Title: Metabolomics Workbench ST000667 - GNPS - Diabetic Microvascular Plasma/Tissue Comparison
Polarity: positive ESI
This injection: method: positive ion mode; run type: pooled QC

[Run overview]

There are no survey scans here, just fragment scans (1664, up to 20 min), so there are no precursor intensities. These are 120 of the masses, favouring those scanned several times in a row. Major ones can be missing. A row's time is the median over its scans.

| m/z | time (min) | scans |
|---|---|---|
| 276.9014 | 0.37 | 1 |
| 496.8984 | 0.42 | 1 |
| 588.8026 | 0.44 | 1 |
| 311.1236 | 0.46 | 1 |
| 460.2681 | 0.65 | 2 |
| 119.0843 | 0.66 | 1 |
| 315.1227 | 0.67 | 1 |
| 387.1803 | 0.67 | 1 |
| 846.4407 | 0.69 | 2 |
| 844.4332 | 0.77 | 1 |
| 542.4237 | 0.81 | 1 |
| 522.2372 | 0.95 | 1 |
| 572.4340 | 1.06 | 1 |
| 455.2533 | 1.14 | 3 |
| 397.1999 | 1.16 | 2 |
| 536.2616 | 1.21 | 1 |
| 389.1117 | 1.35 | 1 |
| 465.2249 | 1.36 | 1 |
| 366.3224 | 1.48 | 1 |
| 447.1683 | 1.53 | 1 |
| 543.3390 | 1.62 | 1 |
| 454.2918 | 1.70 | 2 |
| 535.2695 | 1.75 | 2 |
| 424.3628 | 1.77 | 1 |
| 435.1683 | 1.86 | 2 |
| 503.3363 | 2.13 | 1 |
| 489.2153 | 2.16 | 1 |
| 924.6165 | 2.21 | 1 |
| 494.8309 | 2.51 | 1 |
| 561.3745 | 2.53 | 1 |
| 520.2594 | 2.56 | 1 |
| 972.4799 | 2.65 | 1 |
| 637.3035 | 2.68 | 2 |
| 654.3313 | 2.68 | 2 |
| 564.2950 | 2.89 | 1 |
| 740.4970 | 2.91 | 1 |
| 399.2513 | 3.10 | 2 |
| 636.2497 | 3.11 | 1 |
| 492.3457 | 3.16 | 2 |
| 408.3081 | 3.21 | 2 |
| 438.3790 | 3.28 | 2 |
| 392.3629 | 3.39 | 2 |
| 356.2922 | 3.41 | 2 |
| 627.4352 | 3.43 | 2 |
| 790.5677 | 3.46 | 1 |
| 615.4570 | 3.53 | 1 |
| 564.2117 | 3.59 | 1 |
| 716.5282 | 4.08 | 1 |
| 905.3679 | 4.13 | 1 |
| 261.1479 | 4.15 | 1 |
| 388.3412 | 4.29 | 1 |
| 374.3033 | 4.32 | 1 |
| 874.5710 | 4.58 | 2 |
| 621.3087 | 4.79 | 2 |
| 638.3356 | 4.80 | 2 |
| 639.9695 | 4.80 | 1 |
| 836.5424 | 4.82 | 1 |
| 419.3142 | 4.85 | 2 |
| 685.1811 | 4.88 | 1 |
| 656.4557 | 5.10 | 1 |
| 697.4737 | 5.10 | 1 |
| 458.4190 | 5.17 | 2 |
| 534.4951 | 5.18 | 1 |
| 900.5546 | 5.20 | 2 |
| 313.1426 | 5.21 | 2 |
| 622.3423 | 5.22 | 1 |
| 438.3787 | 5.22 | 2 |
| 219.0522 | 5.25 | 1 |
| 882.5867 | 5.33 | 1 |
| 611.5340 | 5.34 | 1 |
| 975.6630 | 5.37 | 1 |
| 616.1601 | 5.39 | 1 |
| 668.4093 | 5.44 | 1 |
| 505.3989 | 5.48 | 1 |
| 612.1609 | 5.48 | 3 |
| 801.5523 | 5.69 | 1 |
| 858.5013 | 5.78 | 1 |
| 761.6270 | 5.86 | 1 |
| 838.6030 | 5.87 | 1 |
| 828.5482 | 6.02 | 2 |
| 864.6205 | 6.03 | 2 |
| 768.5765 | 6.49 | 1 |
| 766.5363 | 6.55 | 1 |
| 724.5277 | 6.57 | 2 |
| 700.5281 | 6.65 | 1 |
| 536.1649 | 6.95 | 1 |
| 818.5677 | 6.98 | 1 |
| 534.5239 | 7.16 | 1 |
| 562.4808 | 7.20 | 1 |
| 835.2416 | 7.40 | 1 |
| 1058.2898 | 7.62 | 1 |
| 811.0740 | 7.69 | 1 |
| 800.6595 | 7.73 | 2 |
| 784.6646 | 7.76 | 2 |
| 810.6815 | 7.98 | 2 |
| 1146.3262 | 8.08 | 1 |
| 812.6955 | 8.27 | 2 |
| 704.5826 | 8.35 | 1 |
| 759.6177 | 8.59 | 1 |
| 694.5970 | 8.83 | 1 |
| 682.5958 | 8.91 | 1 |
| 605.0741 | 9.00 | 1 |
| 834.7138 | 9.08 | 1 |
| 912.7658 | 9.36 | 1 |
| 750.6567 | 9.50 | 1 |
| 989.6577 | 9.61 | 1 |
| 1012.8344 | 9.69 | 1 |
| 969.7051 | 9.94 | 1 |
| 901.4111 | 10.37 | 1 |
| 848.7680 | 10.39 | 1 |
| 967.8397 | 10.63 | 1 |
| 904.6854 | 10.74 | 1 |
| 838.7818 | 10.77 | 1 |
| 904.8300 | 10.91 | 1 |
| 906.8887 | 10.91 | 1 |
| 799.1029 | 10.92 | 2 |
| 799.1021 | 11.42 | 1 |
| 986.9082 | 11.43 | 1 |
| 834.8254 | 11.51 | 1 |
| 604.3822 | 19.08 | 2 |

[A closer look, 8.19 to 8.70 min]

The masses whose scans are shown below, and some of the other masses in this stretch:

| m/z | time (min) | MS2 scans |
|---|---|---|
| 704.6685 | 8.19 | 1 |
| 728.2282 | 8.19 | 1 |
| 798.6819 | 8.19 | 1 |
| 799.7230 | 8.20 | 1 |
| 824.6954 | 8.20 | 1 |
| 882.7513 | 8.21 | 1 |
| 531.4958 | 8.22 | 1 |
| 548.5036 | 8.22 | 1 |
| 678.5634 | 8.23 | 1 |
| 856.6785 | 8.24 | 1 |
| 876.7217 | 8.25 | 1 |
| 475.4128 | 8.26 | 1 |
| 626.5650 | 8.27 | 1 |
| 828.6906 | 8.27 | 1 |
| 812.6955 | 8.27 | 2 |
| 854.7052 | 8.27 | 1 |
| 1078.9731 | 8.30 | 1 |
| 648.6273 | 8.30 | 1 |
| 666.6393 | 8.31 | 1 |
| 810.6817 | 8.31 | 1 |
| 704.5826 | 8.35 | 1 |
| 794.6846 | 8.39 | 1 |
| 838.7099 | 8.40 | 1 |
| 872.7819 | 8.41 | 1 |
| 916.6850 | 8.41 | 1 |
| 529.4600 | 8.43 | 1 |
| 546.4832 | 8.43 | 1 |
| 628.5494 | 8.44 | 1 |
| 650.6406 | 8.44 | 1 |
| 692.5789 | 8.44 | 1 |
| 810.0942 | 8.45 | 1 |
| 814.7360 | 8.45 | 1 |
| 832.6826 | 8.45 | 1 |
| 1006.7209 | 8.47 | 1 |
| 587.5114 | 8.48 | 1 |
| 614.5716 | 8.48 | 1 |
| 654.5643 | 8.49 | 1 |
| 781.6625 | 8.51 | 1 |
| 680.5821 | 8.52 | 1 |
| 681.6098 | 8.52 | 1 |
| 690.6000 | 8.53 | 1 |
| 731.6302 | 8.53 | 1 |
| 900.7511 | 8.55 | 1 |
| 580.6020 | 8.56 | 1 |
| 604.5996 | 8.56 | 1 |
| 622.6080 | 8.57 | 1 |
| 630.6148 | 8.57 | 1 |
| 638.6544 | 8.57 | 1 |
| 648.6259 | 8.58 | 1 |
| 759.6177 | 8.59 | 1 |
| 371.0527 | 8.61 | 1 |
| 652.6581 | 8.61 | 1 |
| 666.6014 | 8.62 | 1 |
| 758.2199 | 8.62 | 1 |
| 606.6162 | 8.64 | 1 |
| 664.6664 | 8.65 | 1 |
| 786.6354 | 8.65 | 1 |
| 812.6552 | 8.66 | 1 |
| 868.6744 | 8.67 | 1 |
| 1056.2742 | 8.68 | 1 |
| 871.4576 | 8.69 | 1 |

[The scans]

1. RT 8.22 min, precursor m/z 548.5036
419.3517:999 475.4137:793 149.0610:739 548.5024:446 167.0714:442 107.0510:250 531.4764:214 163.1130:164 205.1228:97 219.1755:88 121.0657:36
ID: Likely Irganox 1076, CCCCCCCCCCCCCCCCCCOC(=O)CCc1cc(C(C)(C)C)c(O)c(C(C)(C)C)c1 or a close isomer (C35H62O3, [M+NH4]+).
Peak formulas, by exact mass:
149.0610 C9H9O2+
163.1130 C11H15O+
167.0714 C9H11O3+
205.1228 C13H17O2+
219.1755 C15H23O+
419.3517 C27H47O3+
475.4137 C31H55O3+
531.4764 C35H63O3+
548.5024 precursor

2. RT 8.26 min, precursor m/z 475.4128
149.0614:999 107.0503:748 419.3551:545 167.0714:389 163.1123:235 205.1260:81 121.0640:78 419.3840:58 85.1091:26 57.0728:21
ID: Ion formula C31H55O3+; adduct and structure open. Likely class: Fatty Acyls.
Peak formulas, by exact mass:
107.0503 C7H7O+
121.0640 C8H9O+
163.1123 C11H15O+
167.0714 C9H11O3+
419.3551 C27H47O3+

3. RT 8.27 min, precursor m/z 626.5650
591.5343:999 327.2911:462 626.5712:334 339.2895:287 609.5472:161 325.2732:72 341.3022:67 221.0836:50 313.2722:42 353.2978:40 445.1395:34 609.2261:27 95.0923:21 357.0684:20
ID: Likely formula C38H72O5 ([M+NH4]+, ion C38H76NO5+).
Peak formulas, by exact mass:
325.2732 C20H37O3+
327.2911 C20H39O3+
339.2895 C21H39O3+
591.5343 C38H71O4+
609.5472 C38H73O5+
626.5712 precursor

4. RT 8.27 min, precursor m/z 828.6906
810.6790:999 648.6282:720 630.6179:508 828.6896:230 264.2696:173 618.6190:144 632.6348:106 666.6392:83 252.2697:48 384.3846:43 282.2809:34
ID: Likely formula C48H93NO9 ([M+H]+, ion C48H94NO9+). Likely class: Sphingolipids.
Peak formulas, by exact mass:
252.2697 C17H34N+
264.2696 C18H34N+
384.3846 C24H50NO2+
618.6190 C41H80NO2+
630.6179 C42H80NO2+
632.6348 C42H82NO2+
648.6282 C42H82NO3+
666.6392 C42H84NO4+
810.6790 C48H92NO8+
828.6896 precursor

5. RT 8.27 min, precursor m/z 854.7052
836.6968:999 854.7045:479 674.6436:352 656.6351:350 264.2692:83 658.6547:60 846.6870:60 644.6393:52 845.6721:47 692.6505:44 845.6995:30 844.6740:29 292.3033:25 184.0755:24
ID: A weak lead: HexCer 44:2;O3, C50H95NO9, [M+H]+.
Peak formulas, by exact mass:
264.2692 C18H34N+
644.6393 C43H82NO2+
656.6351 C44H82NO2+
658.6547 C44H84NO2+
674.6436 C44H84NO3+
836.6968 C50H94NO8+
854.7045 precursor

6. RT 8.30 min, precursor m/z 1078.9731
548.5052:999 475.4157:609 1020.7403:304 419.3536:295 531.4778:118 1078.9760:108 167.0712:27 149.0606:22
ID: Elutes with scan 1, and together they fit one molecule, C35H62O3, as [M+NH4]+ there and [2M+NH4]+ here. So this ion is probably C70H128NO6+.

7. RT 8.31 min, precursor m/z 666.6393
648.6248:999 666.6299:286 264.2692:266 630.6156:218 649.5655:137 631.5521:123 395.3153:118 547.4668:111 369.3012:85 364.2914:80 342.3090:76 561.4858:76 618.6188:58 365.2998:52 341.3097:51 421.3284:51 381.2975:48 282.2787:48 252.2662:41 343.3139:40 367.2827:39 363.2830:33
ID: Ion formula C42H84NO4+; adduct and structure open. This scan alone may not settle the call.

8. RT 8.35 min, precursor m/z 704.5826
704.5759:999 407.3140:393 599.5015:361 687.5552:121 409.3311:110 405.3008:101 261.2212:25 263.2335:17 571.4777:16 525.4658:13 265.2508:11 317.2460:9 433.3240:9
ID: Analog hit: DG 36:4 | [M+NH4]+ | delta +70.0419 | +C4H6O. 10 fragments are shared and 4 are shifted. Formula C43H74O6, [M+NH4]+. Treat the relationship as a lead only.
Peak formulas, by exact mass:
261.2212 C18H29O+
317.2460 C21H33O2+
405.3008 C25H41O4+
407.3140 C25H43O4+
409.3311 C25H45O4+
525.4658 C36H61O2+
599.5015 C39H67O4+
687.5552 C43H75O6+
704.5759 precursor

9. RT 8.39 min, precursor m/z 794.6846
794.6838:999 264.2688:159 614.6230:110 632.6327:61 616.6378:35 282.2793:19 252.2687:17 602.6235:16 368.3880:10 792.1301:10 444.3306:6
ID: Likely formula C48H93NO8 ([M+H-H2O]+, ion C48H92NO7+). Likely class: Sphingolipids.
Peak formulas, by exact mass:
252.2687 C17H34N+
264.2688 C18H34N+
282.2793 C18H36NO+
368.3880 C24H50NO+
602.6235 C41H80NO+
614.6230 C42H80NO+
616.6378 C42H82NO+
632.6327 C42H82NO2+
794.6838 precursor

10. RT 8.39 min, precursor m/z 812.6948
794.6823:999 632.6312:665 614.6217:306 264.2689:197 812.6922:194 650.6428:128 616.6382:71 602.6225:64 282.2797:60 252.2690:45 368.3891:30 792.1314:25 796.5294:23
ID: Ion formula C48H94NO8+; adduct and structure open. Likely class: Sphingolipids.
Peak formulas, by exact mass:
252.2690 C17H34N+
264.2689 C18H34N+
282.2797 C18H36NO+
602.6225 C41H80NO+
614.6217 C42H80NO+
616.6382 C42H82NO+
632.6312 C42H82NO2+
650.6428 C42H84NO3+
812.6922 precursor

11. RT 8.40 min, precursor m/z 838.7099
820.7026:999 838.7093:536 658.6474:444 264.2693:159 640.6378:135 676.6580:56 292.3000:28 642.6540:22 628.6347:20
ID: Likely formula C50H95NO8 ([M+H]+, ion C50H96NO8+). Likely class: Sphingolipids.
Peak formulas, by exact mass:
264.2693 C18H34N+
640.6378 C44H82NO+
658.6474 C44H84NO2+
676.6580 C44H86NO3+
820.7026 C50H94NO7+
838.7093 precursor

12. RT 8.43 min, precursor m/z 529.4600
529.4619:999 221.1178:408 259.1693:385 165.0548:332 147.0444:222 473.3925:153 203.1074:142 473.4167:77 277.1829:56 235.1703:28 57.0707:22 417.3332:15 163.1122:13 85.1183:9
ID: Tentatively CCCCCCCCCCCCCCCCCCOC(=O)C=Cc1cc(C(C)(C)C)c(O)c(C(C)(C)C)c1 or a related isomer (C35H60O3, [M+H]+).
Peak formulas, by exact mass:
57.0707 C4H9+
147.0444 C9H7O2+
165.0548 C9H9O3+
203.1074 C13H15O2+
221.1178 C13H17O3+
235.1703 C15H23O2+
259.1693 C17H23O2+
529.4619 precursor

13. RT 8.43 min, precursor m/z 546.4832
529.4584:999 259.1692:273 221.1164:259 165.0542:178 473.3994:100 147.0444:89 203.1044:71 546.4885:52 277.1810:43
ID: Appears at about the same time as scan 12, and together they fit one molecule, C35H60O3, as [M+H]+ there and [M+NH4]+ here. So this ion is probably C35H64NO3+.

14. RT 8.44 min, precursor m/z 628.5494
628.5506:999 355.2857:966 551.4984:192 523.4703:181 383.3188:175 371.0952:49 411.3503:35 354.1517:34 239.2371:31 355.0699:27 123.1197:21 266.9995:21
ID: Likely formula C37H70O6 ([M+NH4]+, ion C37H74NO6+). Likely class: Glycerolipids. This scan alone may not settle the call.
Peak formulas, by exact mass:
355.2857 C21H39O4+
523.4703 C33H63O4+
628.5506 precursor

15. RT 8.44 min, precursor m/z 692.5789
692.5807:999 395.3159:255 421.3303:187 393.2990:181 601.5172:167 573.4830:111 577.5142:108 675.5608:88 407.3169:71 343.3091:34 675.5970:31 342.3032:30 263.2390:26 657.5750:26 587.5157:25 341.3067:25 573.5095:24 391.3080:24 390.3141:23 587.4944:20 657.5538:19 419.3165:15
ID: Ion formula probably C42H78NO6+.
Peak formulas, by exact mass:
263.2390 C18H31O+
341.3067 C21H41O3+
391.3080 C21H43O6+
393.2990 C24H41O4+
395.3159 C24H43O4+
407.3169 C25H43O4+
419.3165 C26H43O4+
421.3303 C26H45O4+
573.5095 C34H69O6+
601.5172 C39H69O4+
675.5608 C42H75O6+
692.5807 precursor

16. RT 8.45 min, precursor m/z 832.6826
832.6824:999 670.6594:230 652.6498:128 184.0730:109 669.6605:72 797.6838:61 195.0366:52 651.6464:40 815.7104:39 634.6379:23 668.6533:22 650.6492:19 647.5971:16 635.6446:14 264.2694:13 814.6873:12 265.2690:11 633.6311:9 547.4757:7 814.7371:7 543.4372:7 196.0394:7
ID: Likely the lipid PC 39:0 (C47H94NO8P, [M+H]+). This scan alone may not settle the call.
Peak formulas, by exact mass:
184.0730 C5H15NO4P+
264.2694 C18H34N+
633.6311 C46H81+
647.5971 C42H79O4+
651.6464 C46H83O+
668.6533 C42H86NO4+
832.6824 precursor

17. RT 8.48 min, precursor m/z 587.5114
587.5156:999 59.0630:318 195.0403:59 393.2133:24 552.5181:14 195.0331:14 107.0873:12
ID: Ion formula probably C37H67N2O3+. This ion alone may not settle the call.

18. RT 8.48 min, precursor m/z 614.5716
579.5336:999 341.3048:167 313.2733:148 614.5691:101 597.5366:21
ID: Ion formula probably C37H76NO5+.
Peak formulas, by exact mass:
313.2733 C19H37O3+
341.3048 C21H41O3+
579.5336 C37H71O4+
614.5691 precursor

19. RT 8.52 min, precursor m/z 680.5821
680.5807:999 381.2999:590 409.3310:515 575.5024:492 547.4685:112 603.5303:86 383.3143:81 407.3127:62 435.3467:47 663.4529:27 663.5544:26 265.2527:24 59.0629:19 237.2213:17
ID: triacylglycerol; TG 38:2; C41H74O6; [M+NH4]+.
Peak formulas, by exact mass:
265.2527 C18H33O+
381.2999 C23H41O4+
383.3143 C23H43O4+
409.3310 C25H45O4+
435.3467 C27H47O4+
575.5024 C37H67O4+
663.5544 C41H75O6+
680.5807 precursor

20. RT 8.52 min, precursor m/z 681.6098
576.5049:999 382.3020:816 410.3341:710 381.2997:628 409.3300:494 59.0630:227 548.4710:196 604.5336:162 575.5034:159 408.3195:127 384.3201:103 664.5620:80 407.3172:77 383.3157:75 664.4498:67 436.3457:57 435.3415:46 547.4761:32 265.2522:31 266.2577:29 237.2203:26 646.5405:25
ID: Ion formula probably C41H81N2O5+. This scan alone may not settle the call.

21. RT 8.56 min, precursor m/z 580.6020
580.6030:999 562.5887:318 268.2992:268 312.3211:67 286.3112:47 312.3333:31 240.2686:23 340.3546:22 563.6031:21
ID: Ion formula C38H78NO2+; adduct and structure open. This scan alone may not settle the call.

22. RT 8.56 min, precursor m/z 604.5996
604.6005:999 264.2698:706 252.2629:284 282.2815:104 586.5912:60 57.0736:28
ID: Ion formula C40H78NO2+; adduct and structure open.
Peak formulas, by exact mass:
264.2698 C18H34N+
586.5912 C40H76NO+
604.6005 precursor

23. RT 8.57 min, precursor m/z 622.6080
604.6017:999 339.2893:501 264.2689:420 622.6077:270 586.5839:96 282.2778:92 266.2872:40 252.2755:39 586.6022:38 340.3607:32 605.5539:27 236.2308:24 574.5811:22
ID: Cer 18:1;O2/22:0, C40H79NO3, [M+H]+; ceramide by its class-specific fragments.
Peak formulas, by exact mass:
264.2689 C18H34N+
282.2778 C18H36NO+
339.2893 C21H39O3+
604.6017 C40H78NO2+
622.6077 precursor

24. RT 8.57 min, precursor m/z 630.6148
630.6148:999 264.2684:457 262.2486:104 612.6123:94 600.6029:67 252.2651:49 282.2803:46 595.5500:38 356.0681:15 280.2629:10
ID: Ion formula C42H80NO2+; adduct and structure open. Likely class: Sphingolipids.
Peak formulas, by exact mass:
264.2684 C18H34N+
282.2803 C18H36NO+
612.6123 C42H78NO+
630.6148 precursor

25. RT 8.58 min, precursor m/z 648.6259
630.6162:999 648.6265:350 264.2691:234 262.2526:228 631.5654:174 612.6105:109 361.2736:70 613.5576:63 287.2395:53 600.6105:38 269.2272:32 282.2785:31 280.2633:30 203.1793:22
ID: Likely formula C42H81NO3 ([M+H]+, ion C42H82NO3+). Likely class: Sphingolipids.
Peak formulas, by exact mass:
262.2526 C18H32N+
264.2691 C18H34N+
612.6105 C42H78NO+
630.6162 C42H80NO2+
648.6265 precursor

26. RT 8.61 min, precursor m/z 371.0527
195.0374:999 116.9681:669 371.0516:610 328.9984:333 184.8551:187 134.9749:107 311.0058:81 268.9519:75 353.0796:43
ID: Likely metal adduct ion.

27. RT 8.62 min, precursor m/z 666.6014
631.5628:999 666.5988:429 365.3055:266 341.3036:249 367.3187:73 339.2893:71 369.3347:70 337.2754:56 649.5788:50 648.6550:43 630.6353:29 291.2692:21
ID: diacylglycerol; DG 18:0_20:2; C41H76O5; [M+NH4]+.
Peak formulas, by exact mass:
337.2754 C21H37O3+
339.2893 C21H39O3+
341.3036 C21H41O3+
365.3055 C23H41O3+
369.3347 C23H45O3+
649.5788 C41H77O5+
666.5988 precursor

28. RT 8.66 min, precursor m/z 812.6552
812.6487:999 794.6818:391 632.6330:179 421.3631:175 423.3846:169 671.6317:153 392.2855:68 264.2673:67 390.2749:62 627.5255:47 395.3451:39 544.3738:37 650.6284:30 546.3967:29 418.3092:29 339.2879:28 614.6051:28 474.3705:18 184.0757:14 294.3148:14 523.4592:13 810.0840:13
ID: Ion formula C47H91NO7P+; adduct and structure open. Likely class: Glycerophospholipids.
Peak formulas, by exact mass:
264.2673 C18H34N+
339.2879 C21H39O3+
390.2749 C20H41NO4P+
423.3846 C27H51O3+
474.3705 C26H53NO4P+
544.3738 C29H55NO6P+
632.6330 C42H82NO2+
650.6284 C45H80NO+
671.6317 C45H83O3+
812.6487 precursor

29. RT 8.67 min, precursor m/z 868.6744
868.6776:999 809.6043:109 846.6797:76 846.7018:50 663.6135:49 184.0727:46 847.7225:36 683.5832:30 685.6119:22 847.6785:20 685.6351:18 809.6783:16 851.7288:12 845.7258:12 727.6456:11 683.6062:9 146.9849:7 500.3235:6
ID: Ion formula probably C48H96NNaO8P+. This ion alone may not settle the call.

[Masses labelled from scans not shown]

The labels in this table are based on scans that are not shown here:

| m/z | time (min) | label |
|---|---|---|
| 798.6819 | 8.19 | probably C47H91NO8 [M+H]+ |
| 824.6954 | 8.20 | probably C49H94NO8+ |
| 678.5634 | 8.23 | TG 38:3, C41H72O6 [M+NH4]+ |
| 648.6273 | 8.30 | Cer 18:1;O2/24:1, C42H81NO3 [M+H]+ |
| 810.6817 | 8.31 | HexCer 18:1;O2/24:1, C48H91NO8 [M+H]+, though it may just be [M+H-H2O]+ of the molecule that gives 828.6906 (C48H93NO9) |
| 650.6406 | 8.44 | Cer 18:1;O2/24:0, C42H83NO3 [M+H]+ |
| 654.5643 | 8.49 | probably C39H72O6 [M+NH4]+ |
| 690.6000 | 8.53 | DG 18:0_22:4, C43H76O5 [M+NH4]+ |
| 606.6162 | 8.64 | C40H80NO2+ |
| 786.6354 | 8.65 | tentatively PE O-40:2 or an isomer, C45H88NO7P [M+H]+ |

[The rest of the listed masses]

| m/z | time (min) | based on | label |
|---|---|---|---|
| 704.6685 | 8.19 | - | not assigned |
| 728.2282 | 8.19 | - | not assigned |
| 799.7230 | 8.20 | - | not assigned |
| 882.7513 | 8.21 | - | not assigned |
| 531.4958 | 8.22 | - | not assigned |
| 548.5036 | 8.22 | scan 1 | likely Irganox 1076 or an isomer, C35H62O3 [M+NH4]+, usually a lab contaminant |
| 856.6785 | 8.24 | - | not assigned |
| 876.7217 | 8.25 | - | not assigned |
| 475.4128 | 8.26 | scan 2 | C31H55O3+ |
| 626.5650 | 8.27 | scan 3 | probably C38H72O5 [M+NH4]+ |
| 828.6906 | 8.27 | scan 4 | probably C48H93NO9 [M+H]+ |
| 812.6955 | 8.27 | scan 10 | C48H94NO8+ |
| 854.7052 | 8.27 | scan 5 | tentatively HexCer 44:2;O3, C50H95NO9 [M+H]+ |
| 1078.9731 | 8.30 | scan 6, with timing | probably [2M+NH4]+ of the molecule that gives 548.5036 (likely Irganox 1076 or an isomer), usually a lab contaminant |
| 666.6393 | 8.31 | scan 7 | probably C42H84NO4+ |
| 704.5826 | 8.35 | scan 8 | probably C43H74O6 [M+NH4]+ |
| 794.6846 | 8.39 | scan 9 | probably C48H93NO8 [M+H-H2O]+ |
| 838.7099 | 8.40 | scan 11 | probably C50H95NO8 [M+H]+ |
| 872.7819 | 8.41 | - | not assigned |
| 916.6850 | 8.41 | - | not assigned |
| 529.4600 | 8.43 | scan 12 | tentatively CCCCCCCCCCCCCCCCCCOC(=O)C=Cc1cc(C(C)(C)C)c(O)c(C(C)(C)C)c1 or an isomer, C35H60O3 [M+H]+, usually a lab contaminant |
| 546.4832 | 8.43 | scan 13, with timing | probably [M+NH4]+ of the molecule that gives 529.4600 (C35H60O3), usually a lab contaminant |
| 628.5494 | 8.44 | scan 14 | probably C37H70O6 [M+NH4]+ |
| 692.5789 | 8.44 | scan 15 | tentatively C42H78NO6+ |
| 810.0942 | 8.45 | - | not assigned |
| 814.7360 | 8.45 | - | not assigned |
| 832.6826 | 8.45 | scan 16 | likely PC 39:0, C47H94NO8P [M+H]+ |
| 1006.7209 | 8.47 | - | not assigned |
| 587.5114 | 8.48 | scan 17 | tentatively C37H67N2O3+ |
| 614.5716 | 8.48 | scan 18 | tentatively C37H76NO5+ |
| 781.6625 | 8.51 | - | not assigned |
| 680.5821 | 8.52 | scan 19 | TG 38:2, C41H74O6 [M+NH4]+ |
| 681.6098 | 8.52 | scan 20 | tentatively C41H81N2O5+ |
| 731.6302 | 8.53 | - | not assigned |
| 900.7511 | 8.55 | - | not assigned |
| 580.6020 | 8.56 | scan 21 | probably C38H78NO2+ |
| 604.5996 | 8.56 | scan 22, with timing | probably [M+H-H2O]+ of the molecule that gives 622.6080 (Cer 18:1;O2/22:0) |
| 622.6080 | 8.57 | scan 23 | Cer 18:1;O2/22:0, C40H79NO3 [M+H]+ |
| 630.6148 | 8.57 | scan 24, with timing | probably [M+H-H2O]+ of the molecule that gives 648.6259 (C42H81NO3) |
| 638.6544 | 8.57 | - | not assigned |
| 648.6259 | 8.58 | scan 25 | probably C42H81NO3 [M+H]+ |
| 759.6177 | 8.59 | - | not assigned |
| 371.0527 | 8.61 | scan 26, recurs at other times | probably a metal adduct ion (perhaps background, or a peak's tail) |
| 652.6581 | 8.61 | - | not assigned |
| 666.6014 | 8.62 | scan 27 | DG 18:0_20:2, C41H76O5 [M+NH4]+ |
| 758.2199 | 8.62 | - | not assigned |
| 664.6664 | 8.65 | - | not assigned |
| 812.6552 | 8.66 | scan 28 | C47H91NO7P+ |
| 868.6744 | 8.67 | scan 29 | tentatively C48H96NNaO8P+ |
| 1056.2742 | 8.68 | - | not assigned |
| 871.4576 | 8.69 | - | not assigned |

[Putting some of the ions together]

- At 8.22 min, 2 masses probably come from one molecule, likely Irganox 1076 or an isomer (C35H62O3), usually a lab contaminant: 548.5036 [M+NH4]+ and 1078.9731 [2M+NH4]+.
- At 8.43 min, 2 masses probably come from one molecule, tentatively CCCCCCCCCCCCCCCCCCOC(=O)C=Cc1cc(C(C)(C)C)c(O)c(C(C)(C)C)c1 or an isomer (C35H60O3), usually a lab contaminant: 529.4600 [M+H]+ and 546.4832 [M+NH4]+.
- At 8.57 min, 2 masses probably come from one molecule, Cer 18:1;O2/22:0 (C40H79NO3): 622.6080 [M+H]+ and 604.5996 [M+H-H2O]+.
- At 8.58 min, 2 masses probably come from one molecule, C42H81NO3: 648.6259 [M+H]+ and 630.6148 [M+H-H2O]+.